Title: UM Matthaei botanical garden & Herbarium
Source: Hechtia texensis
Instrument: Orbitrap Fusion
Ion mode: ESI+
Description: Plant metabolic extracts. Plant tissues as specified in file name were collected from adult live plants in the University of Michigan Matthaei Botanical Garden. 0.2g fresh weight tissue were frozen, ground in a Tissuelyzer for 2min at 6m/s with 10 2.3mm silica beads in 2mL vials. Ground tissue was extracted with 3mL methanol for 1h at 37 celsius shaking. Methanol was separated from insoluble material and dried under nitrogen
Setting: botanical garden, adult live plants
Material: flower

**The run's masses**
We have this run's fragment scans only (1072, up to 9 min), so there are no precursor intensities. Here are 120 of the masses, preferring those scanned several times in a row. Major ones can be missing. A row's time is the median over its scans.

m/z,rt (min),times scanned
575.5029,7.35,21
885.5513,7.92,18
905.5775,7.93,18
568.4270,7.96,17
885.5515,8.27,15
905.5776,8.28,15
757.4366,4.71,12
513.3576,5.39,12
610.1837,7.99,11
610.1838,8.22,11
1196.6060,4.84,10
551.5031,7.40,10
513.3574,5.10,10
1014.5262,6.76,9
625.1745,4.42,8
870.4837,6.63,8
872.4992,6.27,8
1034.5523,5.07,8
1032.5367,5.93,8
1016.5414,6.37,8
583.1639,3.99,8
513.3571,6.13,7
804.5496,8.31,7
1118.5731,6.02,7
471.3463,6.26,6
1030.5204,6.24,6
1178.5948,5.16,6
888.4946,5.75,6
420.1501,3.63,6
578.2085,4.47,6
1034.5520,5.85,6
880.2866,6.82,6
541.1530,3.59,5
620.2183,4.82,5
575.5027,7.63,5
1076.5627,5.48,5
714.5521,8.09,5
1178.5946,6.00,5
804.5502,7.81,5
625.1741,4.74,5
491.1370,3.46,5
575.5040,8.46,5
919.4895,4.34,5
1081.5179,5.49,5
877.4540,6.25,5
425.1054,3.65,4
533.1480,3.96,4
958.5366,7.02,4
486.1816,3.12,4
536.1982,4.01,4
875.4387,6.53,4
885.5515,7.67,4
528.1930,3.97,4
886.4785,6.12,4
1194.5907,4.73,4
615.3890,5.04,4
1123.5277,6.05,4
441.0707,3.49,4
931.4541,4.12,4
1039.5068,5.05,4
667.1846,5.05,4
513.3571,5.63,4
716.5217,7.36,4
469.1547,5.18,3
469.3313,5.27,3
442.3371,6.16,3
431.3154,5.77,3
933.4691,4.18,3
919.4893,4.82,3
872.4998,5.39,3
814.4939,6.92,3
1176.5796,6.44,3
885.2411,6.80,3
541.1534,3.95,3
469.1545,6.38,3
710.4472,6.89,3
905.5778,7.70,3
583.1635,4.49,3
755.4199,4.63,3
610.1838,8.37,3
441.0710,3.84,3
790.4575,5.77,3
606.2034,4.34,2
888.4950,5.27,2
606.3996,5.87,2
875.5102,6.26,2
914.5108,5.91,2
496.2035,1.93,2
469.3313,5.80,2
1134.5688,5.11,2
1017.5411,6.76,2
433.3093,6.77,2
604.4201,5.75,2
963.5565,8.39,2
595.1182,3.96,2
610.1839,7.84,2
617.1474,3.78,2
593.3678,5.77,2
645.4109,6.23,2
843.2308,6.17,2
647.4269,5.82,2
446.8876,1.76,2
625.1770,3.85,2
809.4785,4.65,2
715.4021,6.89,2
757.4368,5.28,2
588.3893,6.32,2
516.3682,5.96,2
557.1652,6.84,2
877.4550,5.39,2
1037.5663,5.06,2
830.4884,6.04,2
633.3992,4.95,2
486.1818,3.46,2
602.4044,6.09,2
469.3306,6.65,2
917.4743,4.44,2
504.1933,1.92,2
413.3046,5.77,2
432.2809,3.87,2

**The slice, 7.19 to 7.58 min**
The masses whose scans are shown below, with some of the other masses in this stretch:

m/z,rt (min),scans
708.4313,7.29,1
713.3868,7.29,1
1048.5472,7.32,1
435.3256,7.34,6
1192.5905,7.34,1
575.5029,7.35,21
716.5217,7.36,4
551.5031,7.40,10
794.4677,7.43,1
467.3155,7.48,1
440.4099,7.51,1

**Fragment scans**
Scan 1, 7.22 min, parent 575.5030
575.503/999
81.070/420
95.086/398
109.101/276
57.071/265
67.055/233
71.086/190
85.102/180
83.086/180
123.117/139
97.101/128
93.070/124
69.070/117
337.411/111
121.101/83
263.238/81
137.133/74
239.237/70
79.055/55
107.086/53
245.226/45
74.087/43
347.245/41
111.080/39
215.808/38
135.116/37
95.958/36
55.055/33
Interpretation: Ion formula C37H67O4+; adduct and structure open. Likely class: Glycerolipids.
Peak formulas, by exact mass:
  55.055 C4H7+
  57.071 C4H9+
  67.055 C5H7+
  69.070 C5H9+
  71.086 C5H11+
  79.055 C6H7+
  81.070 C6H9+
  83.086 C6H11+
  85.102 C6H13+
  93.070 C7H9+
  95.086 C7H11+
  97.101 C7H13+
  107.086 C8H11+
  109.101 C8H13+
  111.080 C7H11O+
  121.101 C9H13+
  123.117 C9H15+
  135.116 C10H15+
  137.133 C10H17+
  239.237 C16H31O+
  245.226 C18H29+
  263.238 C18H31O+
  575.503 C37H67O4+ (precursor)

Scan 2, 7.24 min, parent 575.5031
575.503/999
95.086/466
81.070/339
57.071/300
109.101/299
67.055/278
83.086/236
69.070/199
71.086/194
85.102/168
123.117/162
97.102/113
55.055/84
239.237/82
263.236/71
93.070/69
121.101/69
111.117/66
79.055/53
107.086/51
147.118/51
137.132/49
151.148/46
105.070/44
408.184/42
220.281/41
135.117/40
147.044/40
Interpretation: Ion formula C37H67O4+; adduct and structure open. Likely class: Glycerolipids.
Peak formulas, by exact mass:
  55.055 C4H7+
  57.071 C4H9+
  67.055 C5H7+
  69.070 C5H9+
  71.086 C5H11+
  79.055 C6H7+
  81.070 C6H9+
  83.086 C6H11+
  85.102 C6H13+
  93.070 C7H9+
  95.086 C7H11+
  97.102 C7H13+
  105.070 C8H9+
  107.086 C8H11+
  109.101 C8H13+
  111.117 C8H15+
  121.101 C9H13+
  123.117 C9H15+
  135.117 C10H15+
  137.132 C10H17+
  147.044 C9H7O2+
  147.118 C11H15+
  151.148 C11H19+
  239.237 C16H31O+
  263.236 C18H31O+
  575.503 C37H67O4+ (precursor)

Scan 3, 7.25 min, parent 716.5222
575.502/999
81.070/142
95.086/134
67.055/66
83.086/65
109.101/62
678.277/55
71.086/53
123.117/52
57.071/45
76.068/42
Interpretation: Fragments are those of a phosphatidylethanolamine. Mass fits PE 34:2, C39H74NO8P, as [M+H]+. Only the total of carbons and double bonds is known.
Peak formulas, by exact mass:
  57.071 C4H9+
  67.055 C5H7+
  71.086 C5H11+
  81.070 C6H9+
  83.086 C6H11+
  95.086 C7H11+
  109.101 C8H13+
  123.117 C9H15+
  575.502 C37H67O4+

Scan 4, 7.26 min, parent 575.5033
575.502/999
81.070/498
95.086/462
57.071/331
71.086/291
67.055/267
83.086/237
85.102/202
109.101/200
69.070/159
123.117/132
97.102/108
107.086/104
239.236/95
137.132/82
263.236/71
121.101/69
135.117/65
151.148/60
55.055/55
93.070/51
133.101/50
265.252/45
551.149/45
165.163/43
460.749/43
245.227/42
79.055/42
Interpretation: Ion formula C37H67O4+; adduct and structure open. Likely class: Glycerolipids.
Peak formulas, by exact mass:
  55.055 C4H7+
  57.071 C4H9+
  67.055 C5H7+
  69.070 C5H9+
  71.086 C5H11+
  79.055 C6H7+
  81.070 C6H9+
  83.086 C6H11+
  85.102 C6H13+
  93.070 C7H9+
  95.086 C7H11+
  97.102 C7H13+
  107.086 C8H11+
  109.101 C8H13+
  121.101 C9H13+
  123.117 C9H15+
  133.101 C10H13+
  135.117 C10H15+
  137.132 C10H17+
  151.148 C11H19+
  165.163 C12H21+
  239.236 C16H31O+
  245.227 C18H29+
  263.236 C18H31O+
  265.252 C18H33O+
  575.502 C37H67O4+ (precursor)

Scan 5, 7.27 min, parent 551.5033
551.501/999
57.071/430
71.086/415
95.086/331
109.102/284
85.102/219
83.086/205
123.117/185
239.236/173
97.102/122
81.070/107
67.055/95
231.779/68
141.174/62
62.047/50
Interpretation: Ion formula C35H67O4+; adduct and structure open. Likely class: Glycerolipids.
Peak formulas, by exact mass:
  57.071 C4H9+
  67.055 C5H7+
  71.086 C5H11+
  81.070 C6H9+
  83.086 C6H11+
  85.102 C6H13+
  95.086 C7H11+
  97.102 C7H13+
  109.102 C8H13+
  123.117 C9H15+
  239.236 C16H31O+
  551.501 C35H67O4+ (precursor)

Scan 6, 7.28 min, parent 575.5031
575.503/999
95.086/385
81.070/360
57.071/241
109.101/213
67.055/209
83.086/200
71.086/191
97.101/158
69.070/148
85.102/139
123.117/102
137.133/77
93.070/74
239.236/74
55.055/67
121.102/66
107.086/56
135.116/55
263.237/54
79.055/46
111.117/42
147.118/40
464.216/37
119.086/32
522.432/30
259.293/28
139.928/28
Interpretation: Ion formula C37H67O4+; adduct and structure open. Likely class: Glycerolipids.
Peak formulas, by exact mass:
  55.055 C4H7+
  57.071 C4H9+
  67.055 C5H7+
  69.070 C5H9+
  71.086 C5H11+
  79.055 C6H7+
  81.070 C6H9+
  83.086 C6H11+
  85.102 C6H13+
  93.070 C7H9+
  95.086 C7H11+
  97.101 C7H13+
  107.086 C8H11+
  109.101 C8H13+
  111.117 C8H15+
  119.086 C9H11+
  121.102 C9H13+
  123.117 C9H15+
  135.116 C10H15+
  137.133 C10H17+
  147.118 C11H15+
  239.236 C16H31O+
  263.237 C18H31O+
  575.503 C37H67O4+ (precursor)

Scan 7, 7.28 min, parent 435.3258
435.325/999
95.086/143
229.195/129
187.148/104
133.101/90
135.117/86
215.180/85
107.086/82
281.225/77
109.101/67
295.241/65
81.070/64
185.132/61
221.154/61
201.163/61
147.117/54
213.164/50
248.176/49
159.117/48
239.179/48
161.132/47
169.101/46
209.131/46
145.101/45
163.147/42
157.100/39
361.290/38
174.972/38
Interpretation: Ion formula C30H43O2+; adduct and structure open.
Peak formulas, by exact mass:
  81.070 C6H9+
  95.086 C7H11+
  107.086 C8H11+
  109.101 C8H13+
  133.101 C10H13+
  135.117 C10H15+
  145.101 C11H13+
  147.117 C11H15+
  159.117 C12H15+
  161.132 C12H17+
  163.147 C12H19+
  169.101 C13H13+
  185.132 C14H17+
  187.148 C14H19+
  201.163 C15H21+
  213.164 C16H21+
  215.180 C16H23+
  221.154 C14H21O2+
  229.195 C17H25+
  239.179 C18H23+
  248.176 C16H24O2+•
  281.225 C21H29+
  295.241 C22H31+
  361.290 C27H37+ loss of C3H6O2
  435.325 C30H43O2+ (precursor)
Structure candidates, most likely first:
  CC(=CC=CC(C)C1CCC2(C)C3CCC4C(C)(C)C(=O)CCC45CC35CCC12C)C(=O)O as [M+H-H2O]+ 0.08
  CC(=CCCC(C=O)C1CCC2(C)C3=C(CCC12C)C1(C)CCC(O)C(C)(C)C1CC3)C(=O)O as [M+H-2H2O]+ 0.04
  other 0.88

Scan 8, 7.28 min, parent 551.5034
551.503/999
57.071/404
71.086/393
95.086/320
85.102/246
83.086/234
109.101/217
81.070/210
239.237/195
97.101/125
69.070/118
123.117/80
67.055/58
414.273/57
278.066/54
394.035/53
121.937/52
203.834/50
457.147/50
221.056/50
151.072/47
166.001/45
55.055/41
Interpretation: Ion formula probably C35H67O4+.
Peak formulas, by exact mass:
  55.055 C4H7+
  57.071 C4H9+
  67.055 C5H7+
  69.070 C5H9+
  71.086 C5H11+
  81.070 C6H9+
  83.086 C6H11+
  85.102 C6H13+
  95.086 C7H11+
  97.101 C7H13+
  109.101 C8H13+
  123.117 C9H15+
  239.237 C16H31O+
  551.503 C35H67O4+ (precursor)

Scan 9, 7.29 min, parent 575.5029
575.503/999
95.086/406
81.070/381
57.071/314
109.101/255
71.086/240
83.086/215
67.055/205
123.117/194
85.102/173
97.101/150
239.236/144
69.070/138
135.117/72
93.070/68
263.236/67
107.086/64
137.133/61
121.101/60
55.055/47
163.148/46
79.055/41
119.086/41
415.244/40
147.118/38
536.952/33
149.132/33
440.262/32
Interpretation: Ion formula C37H67O4+; adduct and structure open.
Peak formulas, by exact mass:
  55.055 C4H7+
  57.071 C4H9+
  67.055 C5H7+
  69.070 C5H9+
  71.086 C5H11+
  79.055 C6H7+
  81.070 C6H9+
  83.086 C6H11+
  85.102 C6H13+
  93.070 C7H9+
  95.086 C7H11+
  97.101 C7H13+
  107.086 C8H11+
  109.101 C8H13+
  119.086 C9H11+
  121.101 C9H13+
  123.117 C9H15+
  135.117 C10H15+
  137.133 C10H17+
  147.118 C11H15+
  149.132 C11H17+
  163.148 C12H19+
  239.236 C16H31O+
  263.236 C18H31O+
  575.503 C37H67O4+ (precursor)

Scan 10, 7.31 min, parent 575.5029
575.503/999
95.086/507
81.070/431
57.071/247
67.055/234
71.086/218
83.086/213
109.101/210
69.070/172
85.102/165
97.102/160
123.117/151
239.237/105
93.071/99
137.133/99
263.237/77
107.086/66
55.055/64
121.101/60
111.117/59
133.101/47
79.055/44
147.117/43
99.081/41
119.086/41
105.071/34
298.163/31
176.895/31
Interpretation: Ion formula C37H67O4+; adduct and structure open.
Peak formulas, by exact mass:
  55.055 C4H7+
  57.071 C4H9+
  67.055 C5H7+
  69.070 C5H9+
  71.086 C5H11+
  79.055 C6H7+
  81.070 C6H9+
  83.086 C6H11+
  85.102 C6H13+
  93.071 C7H9+
  95.086 C7H11+
  97.102 C7H13+
  99.081 C6H11O+
  105.071 C8H9+
  107.086 C8H11+
  109.101 C8H13+
  111.117 C8H15+
  119.086 C9H11+
  121.101 C9H13+
  123.117 C9H15+
  133.101 C10H13+
  137.133 C10H17+
  147.117 C11H15+
  239.237 C16H31O+
  263.237 C18H31O+
  575.503 C37H67O4+ (precursor)

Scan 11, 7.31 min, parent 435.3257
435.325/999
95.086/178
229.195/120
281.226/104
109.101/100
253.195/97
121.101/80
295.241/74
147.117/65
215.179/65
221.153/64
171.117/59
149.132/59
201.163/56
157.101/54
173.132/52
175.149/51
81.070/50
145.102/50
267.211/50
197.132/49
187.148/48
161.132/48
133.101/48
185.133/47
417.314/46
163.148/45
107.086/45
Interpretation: Ion formula C30H43O2+; adduct and structure open.
Peak formulas, by exact mass:
  81.070 C6H9+
  95.086 C7H11+
  107.086 C8H11+
  109.101 C8H13+
  121.101 C9H13+
  133.101 C10H13+
  145.102 C11H13+
  147.117 C11H15+
  149.132 C11H17+
  157.101 C12H13+
  161.132 C12H17+
  163.148 C12H19+
  171.117 C13H15+
  173.132 C13H17+
  175.149 C13H19+
  185.133 C14H17+
  187.148 C14H19+
  197.132 C15H17+
  201.163 C15H21+
  215.179 C16H23+
  221.153 C14H21O2+
  229.195 C17H25+
  253.195 C19H25+
  267.211 C20H27+
  281.226 C21H29+
  295.241 C22H31+
  417.314 C30H41O+ loss of H2O
  435.325 C30H43O2+ (precursor)

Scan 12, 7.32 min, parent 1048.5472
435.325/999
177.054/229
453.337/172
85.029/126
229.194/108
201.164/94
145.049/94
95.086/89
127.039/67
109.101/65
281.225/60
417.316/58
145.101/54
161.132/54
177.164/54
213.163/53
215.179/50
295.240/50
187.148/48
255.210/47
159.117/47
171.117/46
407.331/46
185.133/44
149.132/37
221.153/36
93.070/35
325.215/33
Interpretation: Ion formula probably C54H82NO19+.
Peak formulas, by exact mass:
  85.029 C4H5O2+
  95.086 C7H11+
  109.101 C8H13+
  145.049 C6H9O4+
  145.101 C11H13+
  159.117 C12H15+
  161.132 C12H17+
  171.117 C13H15+
  177.054 C10H9O3+
  177.164 C13H21+
  185.133 C14H17+
  187.148 C14H19+
  201.164 C15H21+
  213.163 C16H21+
  215.179 C16H23+
  229.194 C17H25+
  255.210 C19H27+
  407.331 C29H43O+
  417.316 C30H41O+
  435.325 C30H43O2+
  453.337 C30H45O3+
Structure candidates for C54H78O19 [M+NH4]+, most likely first:
  COc1ccc(C(=O)OC2CC3(C(=O)O)CC4CC45C(=CCC4C6(C)CCC(OC7OC(CO)C(O)C(O)C7OC7OCC(OC8OCC(O)C(O)C8O)C(O)C7O)C(C)(C)C6CCC45C)C3CC2(C)C)cc1 0.14
  other 0.86

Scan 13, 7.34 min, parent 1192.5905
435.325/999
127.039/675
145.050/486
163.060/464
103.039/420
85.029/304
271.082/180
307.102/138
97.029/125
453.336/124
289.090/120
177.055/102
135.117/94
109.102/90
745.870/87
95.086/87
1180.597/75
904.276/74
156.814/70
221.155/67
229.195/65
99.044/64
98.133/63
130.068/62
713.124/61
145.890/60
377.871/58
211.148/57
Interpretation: Low-mass fragments fit 135.117 C10H15+, 109.102 C8H13+, 103.039 C4H7O3+, 99.044 C5H7O2+, 97.029 C5H5O2+, 95.086 C7H11+, 85.029 C4H5O2+. No formula scored well. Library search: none.

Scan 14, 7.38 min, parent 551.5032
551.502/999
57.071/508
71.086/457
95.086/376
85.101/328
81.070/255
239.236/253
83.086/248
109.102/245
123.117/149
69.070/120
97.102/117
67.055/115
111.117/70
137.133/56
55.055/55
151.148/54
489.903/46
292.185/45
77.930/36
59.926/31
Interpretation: Ion formula probably C35H67O4+.
Peak formulas, by exact mass:
  55.055 C4H7+
  57.071 C4H9+
  67.055 C5H7+
  69.070 C5H9+
  71.086 C5H11+
  81.070 C6H9+
  83.086 C6H11+
  85.101 C6H13+
  95.086 C7H11+
  97.102 C7H13+
  109.102 C8H13+
  111.117 C8H15+
  123.117 C9H15+
  137.133 C10H17+
  151.148 C11H19+
  551.502 C35H67O4+ (precursor)

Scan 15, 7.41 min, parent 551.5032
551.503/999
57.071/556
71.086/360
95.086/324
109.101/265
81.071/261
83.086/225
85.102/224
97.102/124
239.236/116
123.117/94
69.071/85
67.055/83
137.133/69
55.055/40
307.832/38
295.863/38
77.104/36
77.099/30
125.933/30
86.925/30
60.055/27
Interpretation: Ion formula C35H67O4+; adduct and structure open. Likely class: Glycerolipids.
Peak formulas, by exact mass:
  55.055 C4H7+
  57.071 C4H9+
  67.055 C5H7+
  69.071 C5H9+
  71.086 C5H11+
  81.071 C6H9+
  83.086 C6H11+
  85.102 C6H13+
  95.086 C7H11+
  97.102 C7H13+
  109.101 C8H13+
  123.117 C9H15+
  137.133 C10H17+
  239.236 C16H31O+
  551.503 C35H67O4+ (precursor)

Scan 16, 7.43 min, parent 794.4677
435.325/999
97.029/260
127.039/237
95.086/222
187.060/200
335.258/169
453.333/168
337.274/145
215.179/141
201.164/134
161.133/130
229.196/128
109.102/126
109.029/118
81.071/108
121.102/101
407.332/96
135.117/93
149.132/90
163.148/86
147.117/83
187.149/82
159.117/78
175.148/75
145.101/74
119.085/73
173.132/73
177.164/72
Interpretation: Ion formula probably C42H68NO13+.
Peak formulas, by exact mass:
  81.071 C6H9+
  95.086 C7H11+
  97.029 C5H5O2+
  109.029 C6H5O2+
  109.102 C8H13+
  119.085 C9H11+
  121.102 C9H13+
  135.117 C10H15+
  145.101 C11H13+
  147.117 C11H15+
  149.132 C11H17+
  159.117 C12H15+
  161.133 C12H17+
  163.148 C12H19+
  173.132 C13H17+
  175.148 C13H19+
  177.164 C13H21+
  187.060 C8H11O5+
  187.149 C14H19+
  201.164 C15H21+
  215.179 C16H23+
  229.196 C17H25+
  335.258 C21H35O3+
  337.274 C21H37O3+
  407.332 C29H43O+
  435.325 C30H43O2+
Structure candidates for C42H64O13 [M+NH4]+, most likely first:
  CC1(C)CCC2(C(=O)O)CCC3(C)C(=CCC4C5(C)CCC(C(=O)C6OC(OC=O)C(O)C(OC7OCC(O)C(O)C7O)C6O)C(C)(C)C5CCC43C)C2C1 0.11
  other 0.89

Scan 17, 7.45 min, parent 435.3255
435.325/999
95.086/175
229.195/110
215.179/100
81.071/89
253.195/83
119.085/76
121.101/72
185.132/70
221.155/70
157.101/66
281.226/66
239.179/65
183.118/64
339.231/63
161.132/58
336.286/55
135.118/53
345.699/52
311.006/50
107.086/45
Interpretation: Ion formula probably C30H43O2+.
Peak formulas, by exact mass:
  81.071 C6H9+
  95.086 C7H11+
  107.086 C8H11+
  119.085 C9H11+
  121.101 C9H13+
  135.118 C10H15+
  157.101 C12H13+
  161.132 C12H17+
  183.118 C14H15+
  185.132 C14H17+
  215.179 C16H23+
  221.155 C14H21O2+
  229.195 C17H25+
  239.179 C18H23+
  253.195 C19H25+
  281.226 C21H29+
  339.231 C23H31O2+ loss of C7H12
  435.325 C30H43O2+ (precursor)

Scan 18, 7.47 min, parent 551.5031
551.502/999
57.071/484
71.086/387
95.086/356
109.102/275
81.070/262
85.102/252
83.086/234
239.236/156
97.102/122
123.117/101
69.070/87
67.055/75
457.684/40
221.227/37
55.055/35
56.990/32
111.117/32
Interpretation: Ion formula probably C35H67O4+.
Peak formulas, by exact mass:
  55.055 C4H7+
  57.071 C4H9+
  67.055 C5H7+
  69.070 C5H9+
  71.086 C5H11+
  81.070 C6H9+
  83.086 C6H11+
  85.102 C6H13+
  95.086 C7H11+
  97.102 C7H13+
  109.102 C8H13+
  111.117 C8H15+
  123.117 C9H15+
  221.227 C16H29+
  239.236 C16H31O+
  551.502 C35H67O4+ (precursor)

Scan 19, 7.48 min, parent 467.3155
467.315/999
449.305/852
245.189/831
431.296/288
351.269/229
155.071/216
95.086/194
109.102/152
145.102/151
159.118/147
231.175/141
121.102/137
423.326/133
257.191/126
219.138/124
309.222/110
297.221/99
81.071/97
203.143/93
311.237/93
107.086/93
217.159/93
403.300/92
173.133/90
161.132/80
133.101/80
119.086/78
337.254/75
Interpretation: Ion formula C30H43O4+; adduct and structure open.
Peak formulas, by exact mass:
  81.071 C6H9+
  95.086 C7H11+
  107.086 C8H11+
  109.102 C8H13+
  119.086 C9H11+
  121.102 C9H13+
  133.101 C10H13+
  145.102 C11H13+
  155.071 C8H11O3+
  159.118 C12H15+
  161.132 C12H17+
  173.133 C13H17+
  203.143 C14H19O+
  217.159 C15H21O+
  219.138 C14H19O2+
  231.175 C16H23O+
  245.189 C17H25O+
  257.191 C18H25O+
  297.221 C21H29O+
  309.222 C22H29O+
  311.237 C22H31O+
  337.254 C24H33O+
  351.269 C25H35O+
  403.300 C29H39O+ loss of CH2O2 + H2O
  423.326 C29H43O2+ loss of CO2
  431.296 C30H39O2+ loss of 2 H2O
  449.305 C30H41O3+ loss of H2O
  467.315 C30H43O4+ (precursor)

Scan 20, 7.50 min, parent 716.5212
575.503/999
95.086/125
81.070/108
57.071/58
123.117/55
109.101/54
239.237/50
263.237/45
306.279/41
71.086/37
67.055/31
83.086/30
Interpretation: PE 34:2, C39H74NO8P, [M+H]+; phosphatidylethanolamine by its class-specific fragments.
Peak formulas, by exact mass:
  57.071 C4H9+
  81.070 C6H9+
  95.086 C7H11+
  109.101 C8H13+
  123.117 C9H15+
  239.237 C16H31O+
  263.237 C18H31O+
  306.279 C20H36NO+
  575.503 C37H67O4+

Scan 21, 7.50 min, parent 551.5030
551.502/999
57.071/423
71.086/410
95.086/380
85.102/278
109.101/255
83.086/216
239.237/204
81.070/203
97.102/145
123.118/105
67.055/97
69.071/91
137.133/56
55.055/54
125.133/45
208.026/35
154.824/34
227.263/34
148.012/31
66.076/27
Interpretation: Ion formula probably C35H67O4+.
Peak formulas, by exact mass:
  55.055 C4H7+
  57.071 C4H9+
  67.055 C5H7+
  69.071 C5H9+
  71.086 C5H11+
  81.070 C6H9+
  83.086 C6H11+
  85.102 C6H13+
  95.086 C7H11+
  97.102 C7H13+
  109.101 C8H13+
  123.118 C9H15+
  125.133 C9H17+
  137.133 C10H17+
  239.237 C16H31O+
  551.502 C35H67O4+ (precursor)

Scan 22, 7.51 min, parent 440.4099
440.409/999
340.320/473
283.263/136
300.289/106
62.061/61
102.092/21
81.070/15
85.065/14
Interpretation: Likely formula C27H53NO3 ([M+H]+, ion C27H54NO3+). Likely class: Fatty Acyls.
Peak formulas, by exact mass:
  62.061 C2H8NO+
  102.092 C5H12NO+
  283.263 C18H35O2+
  300.289 C18H38NO2+
  340.320 C21H42NO2+
  440.409 C27H54NO3+ (precursor)
Structure candidates for C27H53NO3 [M+H]+, most likely first:
  CCCCCCCCCCCCCCCC(=O)OCCN1C(C)(C)CC(O)CC1(C)C (in silico) 0.20
  other 0.80

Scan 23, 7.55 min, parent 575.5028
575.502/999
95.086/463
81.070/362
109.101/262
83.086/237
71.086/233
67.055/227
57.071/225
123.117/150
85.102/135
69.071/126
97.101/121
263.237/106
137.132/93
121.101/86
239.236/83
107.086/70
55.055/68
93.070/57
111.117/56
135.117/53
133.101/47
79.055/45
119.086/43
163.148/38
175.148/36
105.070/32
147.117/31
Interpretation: Ion formula C37H67O4+; adduct and structure open.
Peak formulas, by exact mass:
  55.055 C4H7+
  57.071 C4H9+
  67.055 C5H7+
  69.071 C5H9+
  71.086 C5H11+
  79.055 C6H7+
  81.070 C6H9+
  83.086 C6H11+
  85.102 C6H13+
  93.070 C7H9+
  95.086 C7H11+
  97.101 C7H13+
  105.070 C8H9+
  107.086 C8H11+
  109.101 C8H13+
  111.117 C8H15+
  119.086 C9H11+
  121.101 C9H13+
  123.117 C9H15+
  133.101 C10H13+
  135.117 C10H15+
  137.132 C10H17+
  147.117 C11H15+
  163.148 C12H19+
  175.148 C13H19+
  239.236 C16H31O+
  263.237 C18H31O+
  575.502 C37H67O4+ (precursor)

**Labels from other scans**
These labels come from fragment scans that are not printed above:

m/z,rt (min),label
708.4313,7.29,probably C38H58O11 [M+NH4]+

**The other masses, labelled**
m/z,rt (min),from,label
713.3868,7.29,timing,probably [M+Na]+ of the molecule that gives 708.4313 (C38H58O11)
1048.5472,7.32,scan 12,tentatively C54H82NO19+
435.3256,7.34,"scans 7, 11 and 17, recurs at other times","C30H43O2+ (perhaps background, or a peak's tail)"
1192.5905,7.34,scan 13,no label
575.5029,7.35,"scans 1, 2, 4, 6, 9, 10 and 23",C37H67O4+
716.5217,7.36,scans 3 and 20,"PE 34:2, C39H74NO8P [M+H]+"
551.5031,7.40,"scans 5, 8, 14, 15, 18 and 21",C35H67O4+
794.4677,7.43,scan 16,tentatively C42H68NO13+
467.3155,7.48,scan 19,C30H43O4+
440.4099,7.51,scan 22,probably C27H53NO3 [M+H]+

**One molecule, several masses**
- At 7.29 min, 2 masses probably come from one molecule, C38H58O11: 708.4313 [M+NH4]+ and 713.3868 [M+Na]+.